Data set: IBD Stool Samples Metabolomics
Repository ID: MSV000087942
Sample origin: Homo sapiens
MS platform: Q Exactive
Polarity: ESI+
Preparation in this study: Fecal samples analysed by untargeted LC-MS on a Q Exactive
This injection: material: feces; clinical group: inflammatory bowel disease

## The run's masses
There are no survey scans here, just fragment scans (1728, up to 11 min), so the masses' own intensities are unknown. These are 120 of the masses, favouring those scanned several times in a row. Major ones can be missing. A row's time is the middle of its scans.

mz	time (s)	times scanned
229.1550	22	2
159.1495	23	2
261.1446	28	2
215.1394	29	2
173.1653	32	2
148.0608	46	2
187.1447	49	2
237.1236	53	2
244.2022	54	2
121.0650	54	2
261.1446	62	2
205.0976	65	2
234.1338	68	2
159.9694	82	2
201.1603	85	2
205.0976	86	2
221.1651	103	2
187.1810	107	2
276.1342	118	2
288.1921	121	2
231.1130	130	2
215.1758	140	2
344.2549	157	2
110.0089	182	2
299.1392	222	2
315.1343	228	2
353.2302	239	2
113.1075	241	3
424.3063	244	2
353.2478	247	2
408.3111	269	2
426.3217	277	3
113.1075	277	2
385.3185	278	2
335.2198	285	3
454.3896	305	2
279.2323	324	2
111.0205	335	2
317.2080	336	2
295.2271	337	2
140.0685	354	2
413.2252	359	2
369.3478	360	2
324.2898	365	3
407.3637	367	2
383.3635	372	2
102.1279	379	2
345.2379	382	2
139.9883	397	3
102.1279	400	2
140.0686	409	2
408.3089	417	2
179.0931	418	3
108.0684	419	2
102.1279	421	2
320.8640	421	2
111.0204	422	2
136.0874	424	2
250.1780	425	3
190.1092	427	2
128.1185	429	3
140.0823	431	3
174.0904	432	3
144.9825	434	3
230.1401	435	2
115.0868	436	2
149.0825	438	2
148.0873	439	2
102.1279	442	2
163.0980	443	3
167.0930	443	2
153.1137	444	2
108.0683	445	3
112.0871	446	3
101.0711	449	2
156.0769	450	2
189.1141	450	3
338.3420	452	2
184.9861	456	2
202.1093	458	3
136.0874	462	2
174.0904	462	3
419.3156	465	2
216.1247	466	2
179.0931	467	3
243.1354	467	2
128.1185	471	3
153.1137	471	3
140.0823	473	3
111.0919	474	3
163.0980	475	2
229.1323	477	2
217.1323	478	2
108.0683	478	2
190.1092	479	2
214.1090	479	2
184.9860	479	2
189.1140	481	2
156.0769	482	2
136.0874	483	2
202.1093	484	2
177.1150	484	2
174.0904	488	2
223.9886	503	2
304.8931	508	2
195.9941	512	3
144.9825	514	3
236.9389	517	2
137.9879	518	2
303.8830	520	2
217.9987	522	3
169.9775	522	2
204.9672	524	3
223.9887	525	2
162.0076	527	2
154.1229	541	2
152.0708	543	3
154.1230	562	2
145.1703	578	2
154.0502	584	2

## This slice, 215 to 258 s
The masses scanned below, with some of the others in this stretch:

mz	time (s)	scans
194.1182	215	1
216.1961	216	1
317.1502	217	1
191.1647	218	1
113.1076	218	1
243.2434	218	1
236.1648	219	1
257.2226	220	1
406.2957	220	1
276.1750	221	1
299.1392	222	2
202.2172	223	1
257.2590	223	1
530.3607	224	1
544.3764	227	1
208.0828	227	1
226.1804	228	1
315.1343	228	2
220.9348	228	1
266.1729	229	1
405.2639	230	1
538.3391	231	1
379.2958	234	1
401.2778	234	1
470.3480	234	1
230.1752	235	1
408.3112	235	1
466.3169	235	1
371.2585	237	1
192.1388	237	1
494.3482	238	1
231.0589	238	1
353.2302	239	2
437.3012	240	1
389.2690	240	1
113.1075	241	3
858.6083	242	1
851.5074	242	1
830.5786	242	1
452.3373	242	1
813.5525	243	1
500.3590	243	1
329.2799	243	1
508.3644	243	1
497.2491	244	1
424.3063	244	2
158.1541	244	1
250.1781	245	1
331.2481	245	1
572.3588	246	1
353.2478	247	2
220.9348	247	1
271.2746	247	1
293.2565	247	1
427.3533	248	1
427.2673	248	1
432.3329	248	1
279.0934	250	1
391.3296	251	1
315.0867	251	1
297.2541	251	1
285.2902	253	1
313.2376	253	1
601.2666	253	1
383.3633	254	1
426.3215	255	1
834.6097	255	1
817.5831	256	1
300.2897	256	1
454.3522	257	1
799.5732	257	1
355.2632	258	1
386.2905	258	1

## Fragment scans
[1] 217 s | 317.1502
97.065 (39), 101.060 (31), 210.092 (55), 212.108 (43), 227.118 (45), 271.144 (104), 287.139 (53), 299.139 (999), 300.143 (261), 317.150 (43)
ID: Ion formula probably C17H21N2O4+. Confidence 0.53.
Assigned peaks: 317.150 C17H21N2O4+ (precursor); 299.139 C17H19N2O3+; 287.139 C16H19N2O3+; 271.144 C16H19N2O2+; 227.118 C14H15N2O+; 212.108 C14H14NO+; 210.092 C14H12NO+

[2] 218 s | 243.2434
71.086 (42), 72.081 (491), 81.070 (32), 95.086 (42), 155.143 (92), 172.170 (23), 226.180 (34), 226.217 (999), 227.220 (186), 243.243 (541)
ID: Likely formula C14H30N2O ([M+H]+, ion C14H31N2O+). Confidence 0.99.
Assigned peaks: 243.243 C14H31N2O+ (precursor); 226.217 C14H28NO+; 155.143 C10H19O+; 95.086 C7H11+; 72.081 C4H10N+; 71.086 C5H11+
Chance of each structure for C14H30N2O [M+H]+: N-(4-aminobutyl)decanamide, CCCCCCCCCC(=O)NCCCCN (in silico), p=0.12; none of these, p=0.88

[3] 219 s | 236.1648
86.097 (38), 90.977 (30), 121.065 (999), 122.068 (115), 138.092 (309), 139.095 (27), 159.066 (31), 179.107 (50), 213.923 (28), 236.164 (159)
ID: Likely formula C14H21NO2 ([M+H]+, ion C14H22NO2+). Confidence 0.97. Class: Phenols.
Assigned peaks: 236.164 C14H22NO2+ (precursor); 179.107 C11H15O2+; 138.092 C8H12NO+; 121.065 C8H9O+

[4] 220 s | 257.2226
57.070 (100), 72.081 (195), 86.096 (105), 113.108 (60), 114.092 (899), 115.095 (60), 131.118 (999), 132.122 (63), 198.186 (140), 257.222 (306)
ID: Likely formula C14H28N2O2 ([M+H]+, ion C14H29N2O2+). Confidence 0.98. Class: Carboxylic acids and derivatives.
Assigned peaks: 257.222 C14H29N2O2+ (precursor); 198.186 C12H24NO+; 131.118 C6H15N2O+; 114.092 C6H12NO+; 113.108 C6H13N2+; 86.096 C5H12N+; 72.081 C4H10N+; 57.070 C4H9+
Chance of each structure for C14H28N2O2 [M+H]+: CCCCCCCC(=O)NCCCCNC(C)=O (in silico), p=0.22; none of these, p=0.78

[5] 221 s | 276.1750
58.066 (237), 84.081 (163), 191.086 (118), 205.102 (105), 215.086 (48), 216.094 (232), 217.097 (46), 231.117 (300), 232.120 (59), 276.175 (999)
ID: Likely cyclobenzaprine, CN(C)CCC=C1c2ccccc2C=Cc2ccccc21 (C20H21N, [M+H]+). Confidence 0.75. Class: Dibenzocycloheptenes.
Assigned peaks: 276.175 C20H22N+ (precursor); 231.117 C18H15+; 216.094 C17H12+•; 205.102 C16H13+ (*C=C1c2ccccc2C=Cc2ccccc21); 191.086 C15H11+; 84.081 C5H10N+; 58.066 C3H8N+ dimethyliminium
Chance of each structure for C20H21N [M+H]+: cyclobenzaprine, CN(C)CCC=C1c2ccccc2C=Cc2ccccc21, p=0.75; none of these, p=0.25

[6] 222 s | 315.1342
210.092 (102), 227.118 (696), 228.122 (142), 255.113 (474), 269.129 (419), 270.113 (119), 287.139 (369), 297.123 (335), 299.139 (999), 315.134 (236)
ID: Likely formula C17H18N2O4 ([M+H]+, ion C17H19N2O4+). Confidence 0.79.
Assigned peaks: 315.134 C17H19N2O4+ (precursor); 297.123 C17H17N2O3+; 287.139 C16H19N2O3+; 270.113 C16H16NO3+; 269.129 C16H17N2O2+; 255.113 C15H15N2O2+; 227.118 C14H15N2O+; 210.092 C14H12NO+

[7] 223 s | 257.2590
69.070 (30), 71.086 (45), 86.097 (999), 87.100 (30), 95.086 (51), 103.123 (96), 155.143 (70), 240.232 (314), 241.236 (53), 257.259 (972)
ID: C15H32N2O, [M+H]+, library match (level 2). SMILES CCCCCCCCCC(=O)NCCCCCN.
Assigned peaks: 257.259 C15H33N2O+ (precursor); 240.232 C15H30NO+; 155.143 C10H19O+ (*C(=O)CCCCCCCCC); 103.123 C5H15N2+ (*NCCCCCN); 95.086 C7H11+; 86.097 C5H12N+ (*CCCCCN); 71.086 C5H11+ (*CCCCC); 69.070 C5H9+

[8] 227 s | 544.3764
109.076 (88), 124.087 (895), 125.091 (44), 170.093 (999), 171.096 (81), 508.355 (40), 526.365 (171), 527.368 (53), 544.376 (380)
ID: Likely formula C31H49N3O5 ([M+H]+, ion C31H50N3O5+). Confidence 0.99. Class: Steroids and steroid derivatives.
Assigned peaks: 544.376 C31H50N3O5+ (precursor); 526.365 C31H48N3O4+; 508.355 C31H46N3O3+; 170.093 C7H12N3O2+; 124.087 C6H10N3+; 109.076 C6H9N2+
Chance of each structure for C31H49N3O5 [M+H]+: CC(CCC(=O)NC(Cc1cncn1C)C(=O)O)C1CCC2C3C(O)CC4CC(O)CCC4(C)C3CCC12C (in silico), p=0.04; CC(CCC(=O)NC(Cc1cncn1C)C(=O)O)C1CCC2C3CCC4CC(O)CCC4(C)C3CC(O)C12C (in silico), p=0.04; CC(CCC(=O)NC(Cc1cncn1C)C(=O)O)C1CCC2C3CC(O)C4CC(O)CCC4(C)C3CCC12C (in silico), p=0.03; CC(CCC(=O)NC(Cc1cn(C)cn1)C(=O)O)C1CCC2C3C(O)CC4CC(O)CCC4(C)C3CCC12C (in silico), p=0.03; none of these, p=0.86

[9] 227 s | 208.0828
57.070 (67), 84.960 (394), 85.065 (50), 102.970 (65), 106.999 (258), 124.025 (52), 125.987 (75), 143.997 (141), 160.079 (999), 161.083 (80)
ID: Likely formula C8H17NOS2 ([M+H]+, ion C8H18NOS2+). Confidence 0.95. Class: Fatty Acyls.
Assigned peaks: 160.079 C7H14NOS+; 124.025 C3H10NS2+; 106.999 C3H7S2+; 85.065 C5H9O+; 57.070 C4H9+

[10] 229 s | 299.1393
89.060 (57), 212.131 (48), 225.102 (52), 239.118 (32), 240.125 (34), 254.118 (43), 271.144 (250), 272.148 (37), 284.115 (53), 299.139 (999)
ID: Likely formula C17H18N2O3 ([M+H]+, ion C17H19N2O3+). Confidence 0.88.
Assigned peaks: 299.139 C17H19N2O3+ (precursor); 284.115 C16H16N2O3+•; 271.144 C16H19N2O2+; 254.118 C16H16NO2+; 239.118 C15H15N2O+; 225.102 C14H13N2O+; 212.131 C14H16N2+•

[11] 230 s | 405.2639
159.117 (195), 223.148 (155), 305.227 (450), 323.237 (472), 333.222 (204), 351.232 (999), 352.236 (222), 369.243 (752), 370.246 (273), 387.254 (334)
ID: Tentative: 3a-7,12-diketo-cholanic-acid (C24H36O5, [M+H]+), CC12CCC(O)CC1CC(=O)C1C2CC(=O)C2(C)C(C(C)CCC(=O)O)CCC12, or a close isomer. (Lipids and lipid-like molecules > Steroids and steroid derivatives).
Assigned peaks: 387.254 C24H35O4+; 369.243 C24H33O3+; 351.232 C24H31O2+; 333.222 C24H29O+; 323.237 C23H31O+; 305.227 C23H29+; 159.117 C12H15+

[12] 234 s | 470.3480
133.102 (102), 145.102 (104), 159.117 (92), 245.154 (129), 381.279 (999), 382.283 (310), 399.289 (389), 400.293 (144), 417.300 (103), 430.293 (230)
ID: Likely formula C26H44O6 ([M+NH4]+, ion C26H48NO6+). Confidence 0.94. Class: Steroids and steroid derivatives.
Assigned peaks: 417.300 C26H41O4+; 399.289 C26H39O3+; 381.279 C26H37O2+; 245.154 C16H21O2+; 159.117 C12H15+; 145.102 C11H13+; 133.102 C10H13+
Chance of each structure for C26H44O6 [M+NH4]+: CCC1C(O)C2C(CC(O)C3(C)C2CC(O)C3C(C)CCC(=O)O)C2(C)CCC(O)CC12, p=0.11; CCC1C(O)C2C(C(O)C(O)C3(C)C(C(C)CCC(=O)O)CCC23)C2(C)CCC(O)CC12 (in silico), p=0.05; CCC1C(O)C2C(CC(O)C3(C)C(CCC(CO)C(=O)O)CCC23)C2(C)CCC(O)CC12, p=0.04; none of these, p=0.80

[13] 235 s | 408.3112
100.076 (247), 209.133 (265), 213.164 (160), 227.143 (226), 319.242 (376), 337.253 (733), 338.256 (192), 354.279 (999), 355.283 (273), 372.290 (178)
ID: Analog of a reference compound (CC(CCC(=O)OCCN)C1CCC2C3C(O)CC4CC(O)CCC4(C)C3CC(O)C12C); mass difference -44.0262, -C2H4O. (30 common, 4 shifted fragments) Ion C24H42NO4+, neutral C24H41NO4. Treat the relationship as a lead only.
Assigned peaks: 372.290 C24H38NO2+; 354.279 C24H36NO+; 337.253 C24H33O+; 319.242 C24H31+; 213.164 C16H21+; 209.133 C16H17+; 100.076 C5H10NO+

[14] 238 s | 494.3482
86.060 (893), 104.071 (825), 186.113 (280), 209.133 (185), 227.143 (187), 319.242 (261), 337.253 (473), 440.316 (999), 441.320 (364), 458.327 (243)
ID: Likely formula C28H47NO6 ([M+H]+, ion C28H48NO6+). Confidence 0.94. Class: Steroids and steroid derivatives.
Assigned peaks: 458.327 C28H44NO4+; 440.316 C28H42NO3+; 227.143 C16H19O+; 209.133 C16H17+; 186.113 C9H16NO3+; 104.071 C4H10NO2+; 86.060 C4H8NO+

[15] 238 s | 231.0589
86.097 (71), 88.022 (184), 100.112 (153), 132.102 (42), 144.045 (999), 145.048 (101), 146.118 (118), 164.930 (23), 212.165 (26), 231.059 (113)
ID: Ion formula probably C12H11N2OS+. The call may need more than this one scan. Confidence 0.84.
Assigned peaks: 231.059 C12H11N2OS+ (precursor); 144.045 C9H6NO+; 88.022 C3H6NS+
Chance of each structure for C12H10N2OS [M+H]+: 3-(4,5-dihydro-1,3-thiazole-2-carbonyl)-1H-indole, O=C(C1=NCCS1)c1c[nH]c2ccccc12, p=0.40; none of these, p=0.60

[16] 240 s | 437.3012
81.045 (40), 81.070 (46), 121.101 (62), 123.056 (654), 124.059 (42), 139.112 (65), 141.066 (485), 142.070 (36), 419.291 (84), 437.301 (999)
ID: Likely formula C24H40N2O5 ([M+H]+, ion C24H41N2O5+). Confidence 0.77.
Assigned peaks: 437.301 C24H41N2O5+ (precursor); 419.291 C24H39N2O4+; 141.066 C6H9N2O2+; 139.112 C9H15O+; 123.056 C6H7N2O+; 121.101 C9H13+; 81.070 C6H9+; 81.045 C4H5N2+

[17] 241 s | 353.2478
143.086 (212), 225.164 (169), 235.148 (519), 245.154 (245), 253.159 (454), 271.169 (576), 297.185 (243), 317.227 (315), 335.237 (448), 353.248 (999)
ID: Ion formula C24H33O2+; adduct and structure open. Confidence 0.99. Class: Steroids and steroid derivatives.
Assigned peaks: 353.248 C24H33O2+ (precursor); 335.237 C24H31O+; 317.227 C24H29+; 297.185 C20H25O2+; 271.169 C18H23O2+; 253.159 C18H21O+; 245.154 C16H21O2+; 235.148 C18H19+; 225.164 C17H21+; 143.086 C11H11+

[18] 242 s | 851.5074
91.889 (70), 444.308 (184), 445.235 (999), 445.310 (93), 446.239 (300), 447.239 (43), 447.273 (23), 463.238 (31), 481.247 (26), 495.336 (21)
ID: Ion formula C48H76KO10+; adduct and structure open. Another ion of the same compound would help confirm this. Confidence 0.92.
Assigned peaks: 445.310 C31H41O2+; 445.235 C24H38KO5+

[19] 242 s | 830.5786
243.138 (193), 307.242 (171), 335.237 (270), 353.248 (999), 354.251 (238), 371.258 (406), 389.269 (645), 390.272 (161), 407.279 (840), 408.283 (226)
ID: Tentatively 3-alpha-7-beta-12-keto, CC(CCC(=O)O)C1CCC2C3C(O)CC4CC(O)CCC4(C)C3CC(=O)C12C (C24H38O5, [2M+NH4]+). Confidence 0.55. Class: Steroids and steroid derivatives. Another ion of the same compound would help confirm this.
Assigned peaks: 407.279 C24H39O5+; 389.269 C24H37O4+; 371.258 C24H35O3+; 353.248 C24H33O2+; 335.237 C24H31O+; 307.242 C23H31+; 243.138 C16H19O2+

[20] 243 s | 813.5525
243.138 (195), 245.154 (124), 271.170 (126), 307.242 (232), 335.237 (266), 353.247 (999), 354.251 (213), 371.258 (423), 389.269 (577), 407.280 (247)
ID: Elutes with scan 19, and together they fit one molecule, C24H38O5, as [2M+NH4]+ there and [2M+H]+ here. The ion is then C48H77O10+.
Assigned peaks: 407.280 C24H39O5+; 389.269 C24H37O4+; 371.258 C24H35O3+; 353.247 C24H33O2+; 335.237 C24H31O+; 307.242 C23H31+; 271.170 C18H23O2+; 245.154 C16H21O2+; 243.138 C16H19O2+

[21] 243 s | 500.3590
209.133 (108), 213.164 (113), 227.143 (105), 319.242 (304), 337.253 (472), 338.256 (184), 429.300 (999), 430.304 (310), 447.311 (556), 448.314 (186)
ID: Likely formula C27H46O7 ([M+NH4]+, ion C27H50NO7+). Confidence 0.96. Class: Steroids and steroid derivatives.
Assigned peaks: 447.311 C27H43O5+; 429.300 C27H41O4+; 337.253 C24H33O+; 227.143 C16H19O+; 213.164 C16H21+; 209.133 C16H17+
Chance of each structure for C27H46O7 [M+NH4]+: CC(CCC(=O)OCC(O)CO)C1CCC2C3C(O)CC4CC(O)CCC4(C)C3CC(O)C12C (in silico), p=0.09; CC(CCC(=O)OC(CO)CO)C1CCC2C3C(O)CC4CC(O)CCC4(C)C3CC(O)C12C (in silico), p=0.03; none of these, p=0.88

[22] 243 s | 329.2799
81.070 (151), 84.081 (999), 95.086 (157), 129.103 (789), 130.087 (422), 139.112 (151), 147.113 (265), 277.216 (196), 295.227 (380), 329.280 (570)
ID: Likely formula C18H36N2O3 ([M+H]+, ion C18H37N2O3+). Confidence 0.78. Class: Carboxylic acids and derivatives.
Assigned peaks: 329.280 C18H37N2O3+ (precursor); 147.113 C6H15N2O2+; 139.112 C9H15O+; 130.087 C6H12NO2+; 129.103 C6H13N2O+; 95.086 C7H11+; 84.081 C5H10N+; 81.070 C6H9+
Chance of each structure for C18H36N2O3 [M+H]+: Lys-C12:0, CCCCCCCCCCCC(=O)NC(CCCCN)C(=O)O, p=0.28; Lauroyl Lysine, CCCCCCCCCCCC(=O)NCCCCC(N)C(=O)O, p=0.05; none of these, p=0.67

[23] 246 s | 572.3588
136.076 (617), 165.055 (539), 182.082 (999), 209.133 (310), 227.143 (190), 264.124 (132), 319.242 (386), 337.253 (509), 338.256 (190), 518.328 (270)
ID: Likely formula C33H49NO7 ([M+H]+, ion C33H50NO7+). Confidence 0.94. Class: Steroids and steroid derivatives.
Assigned peaks: 518.328 C33H44NO4+; 337.253 C24H33O+; 319.242 C24H31+; 264.124 C14H18NO4+; 227.143 C16H19O+; 209.133 C16H17+; 182.082 C9H12NO3+; 165.055 C9H9O3+; 136.076 C8H10NO+

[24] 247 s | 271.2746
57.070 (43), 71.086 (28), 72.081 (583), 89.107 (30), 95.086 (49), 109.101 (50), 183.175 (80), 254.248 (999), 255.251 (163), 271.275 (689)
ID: Likely formula C16H34N2O ([M+H]+, ion C16H35N2O+). Confidence 0.99. Class: Fatty Acyls.
Assigned peaks: 271.275 C16H35N2O+ (precursor); 254.248 C16H32NO+; 183.175 C12H23O+; 109.101 C8H13+; 95.086 C7H11+; 72.081 C4H10N+; 57.070 C4H9+

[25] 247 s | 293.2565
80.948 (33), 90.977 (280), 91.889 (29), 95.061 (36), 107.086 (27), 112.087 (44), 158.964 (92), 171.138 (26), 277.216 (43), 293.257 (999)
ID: Comes out with scan 24, and together they fit one molecule, C16H34N2O, as [M+H]+ there and [M+Na]+ here. The ion is then C16H34N2NaO+.

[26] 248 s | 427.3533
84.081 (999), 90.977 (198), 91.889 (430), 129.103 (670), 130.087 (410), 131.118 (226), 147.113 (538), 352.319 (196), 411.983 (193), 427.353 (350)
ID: Likely formula C24H46N2O4 ([M+H]+, ion C24H47N2O4+). Confidence 0.97. Class: Carboxylic acids and derivatives.
Assigned peaks: 427.353 C24H47N2O4+ (precursor); 147.113 C6H15N2O2+; 131.118 C6H15N2O+; 130.087 C6H12NO2+; 129.103 C6H13N2O+; 84.081 C5H10N+

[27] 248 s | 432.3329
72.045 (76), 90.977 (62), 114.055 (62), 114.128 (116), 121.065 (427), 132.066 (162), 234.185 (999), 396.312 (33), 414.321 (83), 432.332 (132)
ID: Ion C23H46NO6+; neutral C23H45NO6, RDBE 2; structure open.
Assigned peaks: 432.332 C23H46NO6+ (precursor); 414.321 C23H44NO5+; 234.185 C15H24NO+; 132.066 C5H10NO3+; 121.065 C8H9O+; 114.128 C7H16N+; 114.055 C5H8NO2+; 72.045 C3H6NO+

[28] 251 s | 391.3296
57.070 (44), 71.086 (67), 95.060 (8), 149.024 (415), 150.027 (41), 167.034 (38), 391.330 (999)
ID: Ion formula probably C22H44N2NaO2+. Another ion of the same compound would help confirm this.

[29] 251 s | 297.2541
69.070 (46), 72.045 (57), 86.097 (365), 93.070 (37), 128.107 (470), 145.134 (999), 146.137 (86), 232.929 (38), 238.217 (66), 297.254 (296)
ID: Likely formula C17H32N2O2 ([M+H]+, ion C17H33N2O2+). Confidence 0.80.
Assigned peaks: 297.254 C17H33N2O2+ (precursor); 238.217 C15H28NO+; 145.134 C7H17N2O+; 128.107 C7H14NO+; 86.097 C5H12N+; 72.045 C3H6NO+; 69.070 C5H9+
Chance of each structure for C17H34N2O3 [M+H-H2O]+: CCCCCCCC(O)CC(=O)NCCCCCNC(C)=O (in silico), p=0.09; none of these, p=0.91

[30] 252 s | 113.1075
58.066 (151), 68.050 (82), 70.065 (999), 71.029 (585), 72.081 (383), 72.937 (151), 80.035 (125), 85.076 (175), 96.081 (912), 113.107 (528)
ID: Ion formula C6H13N2+; adduct and structure open. Confidence 1.00.
Assigned peaks: 113.107 C6H13N2+ (precursor); 96.081 C6H10N+; 85.076 C4H9N2+; 72.081 C4H10N+; 70.065 C4H8N+; 68.050 C4H6N+; 58.066 C3H8N+

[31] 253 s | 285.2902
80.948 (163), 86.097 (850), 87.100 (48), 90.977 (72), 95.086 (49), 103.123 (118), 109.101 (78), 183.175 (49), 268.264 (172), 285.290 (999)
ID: Likely formula C17H36N2O ([M+H]+, ion C17H37N2O+). Confidence 0.96. Class: Fatty Acyls.
Assigned peaks: 285.290 C17H37N2O+ (precursor); 268.264 C17H34NO+; 183.175 C12H23O+; 109.101 C8H13+; 103.123 C5H15N2+; 95.086 C7H11+; 86.097 C5H12N+
Chance of each structure for C17H36N2O [M+H]+: N-(5-aminopentyl)dodecanamide, CCCCCCCCCCCC(=O)NCCCCCN (in silico), p=0.09; 7-amino-N-decylheptanamide, CCCCCCCCCCNC(=O)CCCCCCN, p=0.05; N-(6-aminohexyl)undecanamide, CCCCCCCCCCC(=O)NCCCCCCN, p=0.03; none of these, p=0.83

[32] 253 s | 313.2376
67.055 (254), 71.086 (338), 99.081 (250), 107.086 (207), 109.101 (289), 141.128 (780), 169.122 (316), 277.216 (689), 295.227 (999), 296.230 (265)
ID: Ion formula C18H33O4+; adduct and structure open. Confidence 1.00.
Assigned peaks: 295.227 C18H31O3+; 277.216 C18H29O2+; 169.122 C10H17O2+; 141.128 C9H17O+; 109.101 C8H13+; 107.086 C8H11+; 99.081 C6H11O+; 71.086 C5H11+; 67.055 C5H7+

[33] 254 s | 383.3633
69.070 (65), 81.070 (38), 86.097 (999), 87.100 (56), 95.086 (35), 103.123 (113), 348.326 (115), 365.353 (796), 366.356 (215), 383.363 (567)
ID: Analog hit: 3-hydroxytetradecanoyl cadaverine | CCCCCCCCCCCC(O)CC(=O)NCCCCCN | [M+H]+ | delta +54.0470 | +C4H6. (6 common, 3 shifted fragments) Ion C23H47N2O2+, neutral C23H46N2O2. The formula is firmer than the structure.
Assigned peaks: 383.363 C23H47N2O2+ (precursor); 365.353 C23H45N2O+; 348.326 C23H42NO+; 103.123 C5H15N2+; 86.097 C5H12N+; 81.070 C6H9+; 69.070 C5H9+

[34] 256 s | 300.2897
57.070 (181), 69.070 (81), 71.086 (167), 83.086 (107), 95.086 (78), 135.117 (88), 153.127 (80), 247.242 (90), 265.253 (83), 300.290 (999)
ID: Ion formula C18H38NO2+; adduct and structure open. Confidence 1.00.
Assigned peaks: 300.290 C18H38NO2+ (precursor); 265.253 C18H33O+; 247.242 C18H31+; 153.127 C10H17O+; 135.117 C10H15+; 95.086 C7H11+; 83.086 C6H11+; 71.086 C5H11+; 69.070 C5H9+; 57.070 C4H9+

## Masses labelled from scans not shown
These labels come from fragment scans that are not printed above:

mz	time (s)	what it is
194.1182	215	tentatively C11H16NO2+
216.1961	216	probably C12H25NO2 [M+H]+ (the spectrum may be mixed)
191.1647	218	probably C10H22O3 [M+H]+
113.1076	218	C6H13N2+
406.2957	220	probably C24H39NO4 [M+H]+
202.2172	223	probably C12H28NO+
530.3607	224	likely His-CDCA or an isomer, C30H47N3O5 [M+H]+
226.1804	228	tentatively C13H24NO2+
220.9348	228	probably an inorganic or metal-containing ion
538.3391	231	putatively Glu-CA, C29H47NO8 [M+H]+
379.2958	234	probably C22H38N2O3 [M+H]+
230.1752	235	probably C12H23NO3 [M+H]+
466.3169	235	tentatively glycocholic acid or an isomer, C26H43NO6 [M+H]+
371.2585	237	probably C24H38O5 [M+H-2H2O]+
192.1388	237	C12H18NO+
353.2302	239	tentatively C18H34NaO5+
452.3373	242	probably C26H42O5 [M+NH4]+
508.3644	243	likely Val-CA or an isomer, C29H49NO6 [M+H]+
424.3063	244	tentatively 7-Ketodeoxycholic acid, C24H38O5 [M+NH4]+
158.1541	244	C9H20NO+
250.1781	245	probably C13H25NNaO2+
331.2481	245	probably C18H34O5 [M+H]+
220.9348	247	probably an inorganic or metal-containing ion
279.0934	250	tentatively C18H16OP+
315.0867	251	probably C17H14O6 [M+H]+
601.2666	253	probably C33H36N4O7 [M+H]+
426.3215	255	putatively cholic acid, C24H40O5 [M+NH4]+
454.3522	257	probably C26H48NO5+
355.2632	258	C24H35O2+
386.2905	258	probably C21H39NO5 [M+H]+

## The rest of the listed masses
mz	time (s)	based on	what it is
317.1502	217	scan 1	tentatively C17H21N2O4+
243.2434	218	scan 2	probably C14H30N2O [M+H]+
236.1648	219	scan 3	probably C14H21NO2 [M+H]+
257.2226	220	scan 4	probably C14H28N2O2 [M+H]+
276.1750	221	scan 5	likely cyclobenzaprine, C20H21N [M+H]+
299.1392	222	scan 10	probably C17H18N2O3 [M+H]+
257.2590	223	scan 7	putatively CCCCCCCCCC(=O)NCCCCCN, C15H32N2O [M+H]+
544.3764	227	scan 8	probably C31H49N3O5 [M+H]+
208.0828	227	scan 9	probably C8H17NOS2 [M+H]+
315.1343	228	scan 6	probably C17H18N2O4 [M+H]+
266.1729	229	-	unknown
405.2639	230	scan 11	tentatively 3a-7,12-diketo-cholanic-acid or an isomer, C24H36O5 [M+H]+
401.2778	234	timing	probably [M+Na]+ of the molecule that gives 379.2958 (C22H38N2O3)
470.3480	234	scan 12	probably C26H44O6 [M+NH4]+
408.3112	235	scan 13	C24H42NO4+
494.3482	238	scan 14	probably C28H47NO6 [M+H]+
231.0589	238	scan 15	tentatively C12H11N2OS+
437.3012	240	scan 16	probably C24H40N2O5 [M+H]+
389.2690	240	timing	probably [M+H-H2O]+ of the molecule that gives 424.3063 (tentatively 7-Ketodeoxycholic acid)
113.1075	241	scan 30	C6H13N2+
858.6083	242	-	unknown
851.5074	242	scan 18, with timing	probably [2M+K]+ of the molecule that gives 424.3063 (tentatively 7-Ketodeoxycholic acid)
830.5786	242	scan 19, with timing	tentatively 3-alpha-7-beta-12-keto, C24H38O5 [2M+NH4]+, though it may just be [2M+NH4]+ of the molecule that gives 424.3063 (tentatively 7-Ketodeoxycholic acid)
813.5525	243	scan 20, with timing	probably [2M+H]+ of the molecule that gives 424.3063 (tentatively 7-Ketodeoxycholic acid)
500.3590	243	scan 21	probably C27H46O7 [M+NH4]+
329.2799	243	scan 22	probably C18H36N2O3 [M+H]+
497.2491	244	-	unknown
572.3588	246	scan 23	probably C33H49NO7 [M+H]+
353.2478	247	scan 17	C24H33O2+
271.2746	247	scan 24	probably C16H34N2O [M+H]+
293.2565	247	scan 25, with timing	probably [M+Na]+ of the molecule that gives 271.2746 (C16H34N2O)
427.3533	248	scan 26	probably C24H46N2O4 [M+H]+
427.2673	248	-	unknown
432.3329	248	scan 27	C23H46NO6+
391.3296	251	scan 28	tentatively C22H44N2NaO2+
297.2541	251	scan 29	probably C17H32N2O2 [M+H]+
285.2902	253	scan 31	probably C17H36N2O [M+H]+
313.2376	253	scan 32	C18H33O4+
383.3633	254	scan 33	probably C23H46N2O2 [M+H]+
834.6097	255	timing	probably [2M+NH4]+ of the molecule that gives 426.3215 (putatively cholic acid)
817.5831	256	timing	probably [2M+H]+ of the molecule that gives 426.3215 (putatively cholic acid)
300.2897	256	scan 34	C18H38NO2+
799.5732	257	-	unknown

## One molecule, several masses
- At 234 s, 2 masses probably come from one molecule, C22H38N2O3: 379.2958 [M+H]+ and 401.2778 [M+Na]+.
- At 244 s, 4 masses probably come from one molecule, tentatively 7-Ketodeoxycholic acid (C24H38O5): 424.3063 [M+NH4]+, 389.2690 [M+H-H2O]+, 813.5525 [2M+H]+ and 851.5074 [2M+K]+.
- At 247 s, 2 masses probably come from one molecule, C16H34N2O: 271.2746 [M+H]+ and 293.2565 [M+Na]+.
- At 255 s, 3 masses probably come from one molecule, putatively cholic acid (C24H40O5): 426.3215 [M+NH4]+, 817.5831 [2M+H]+ and 834.6097 [2M+NH4]+.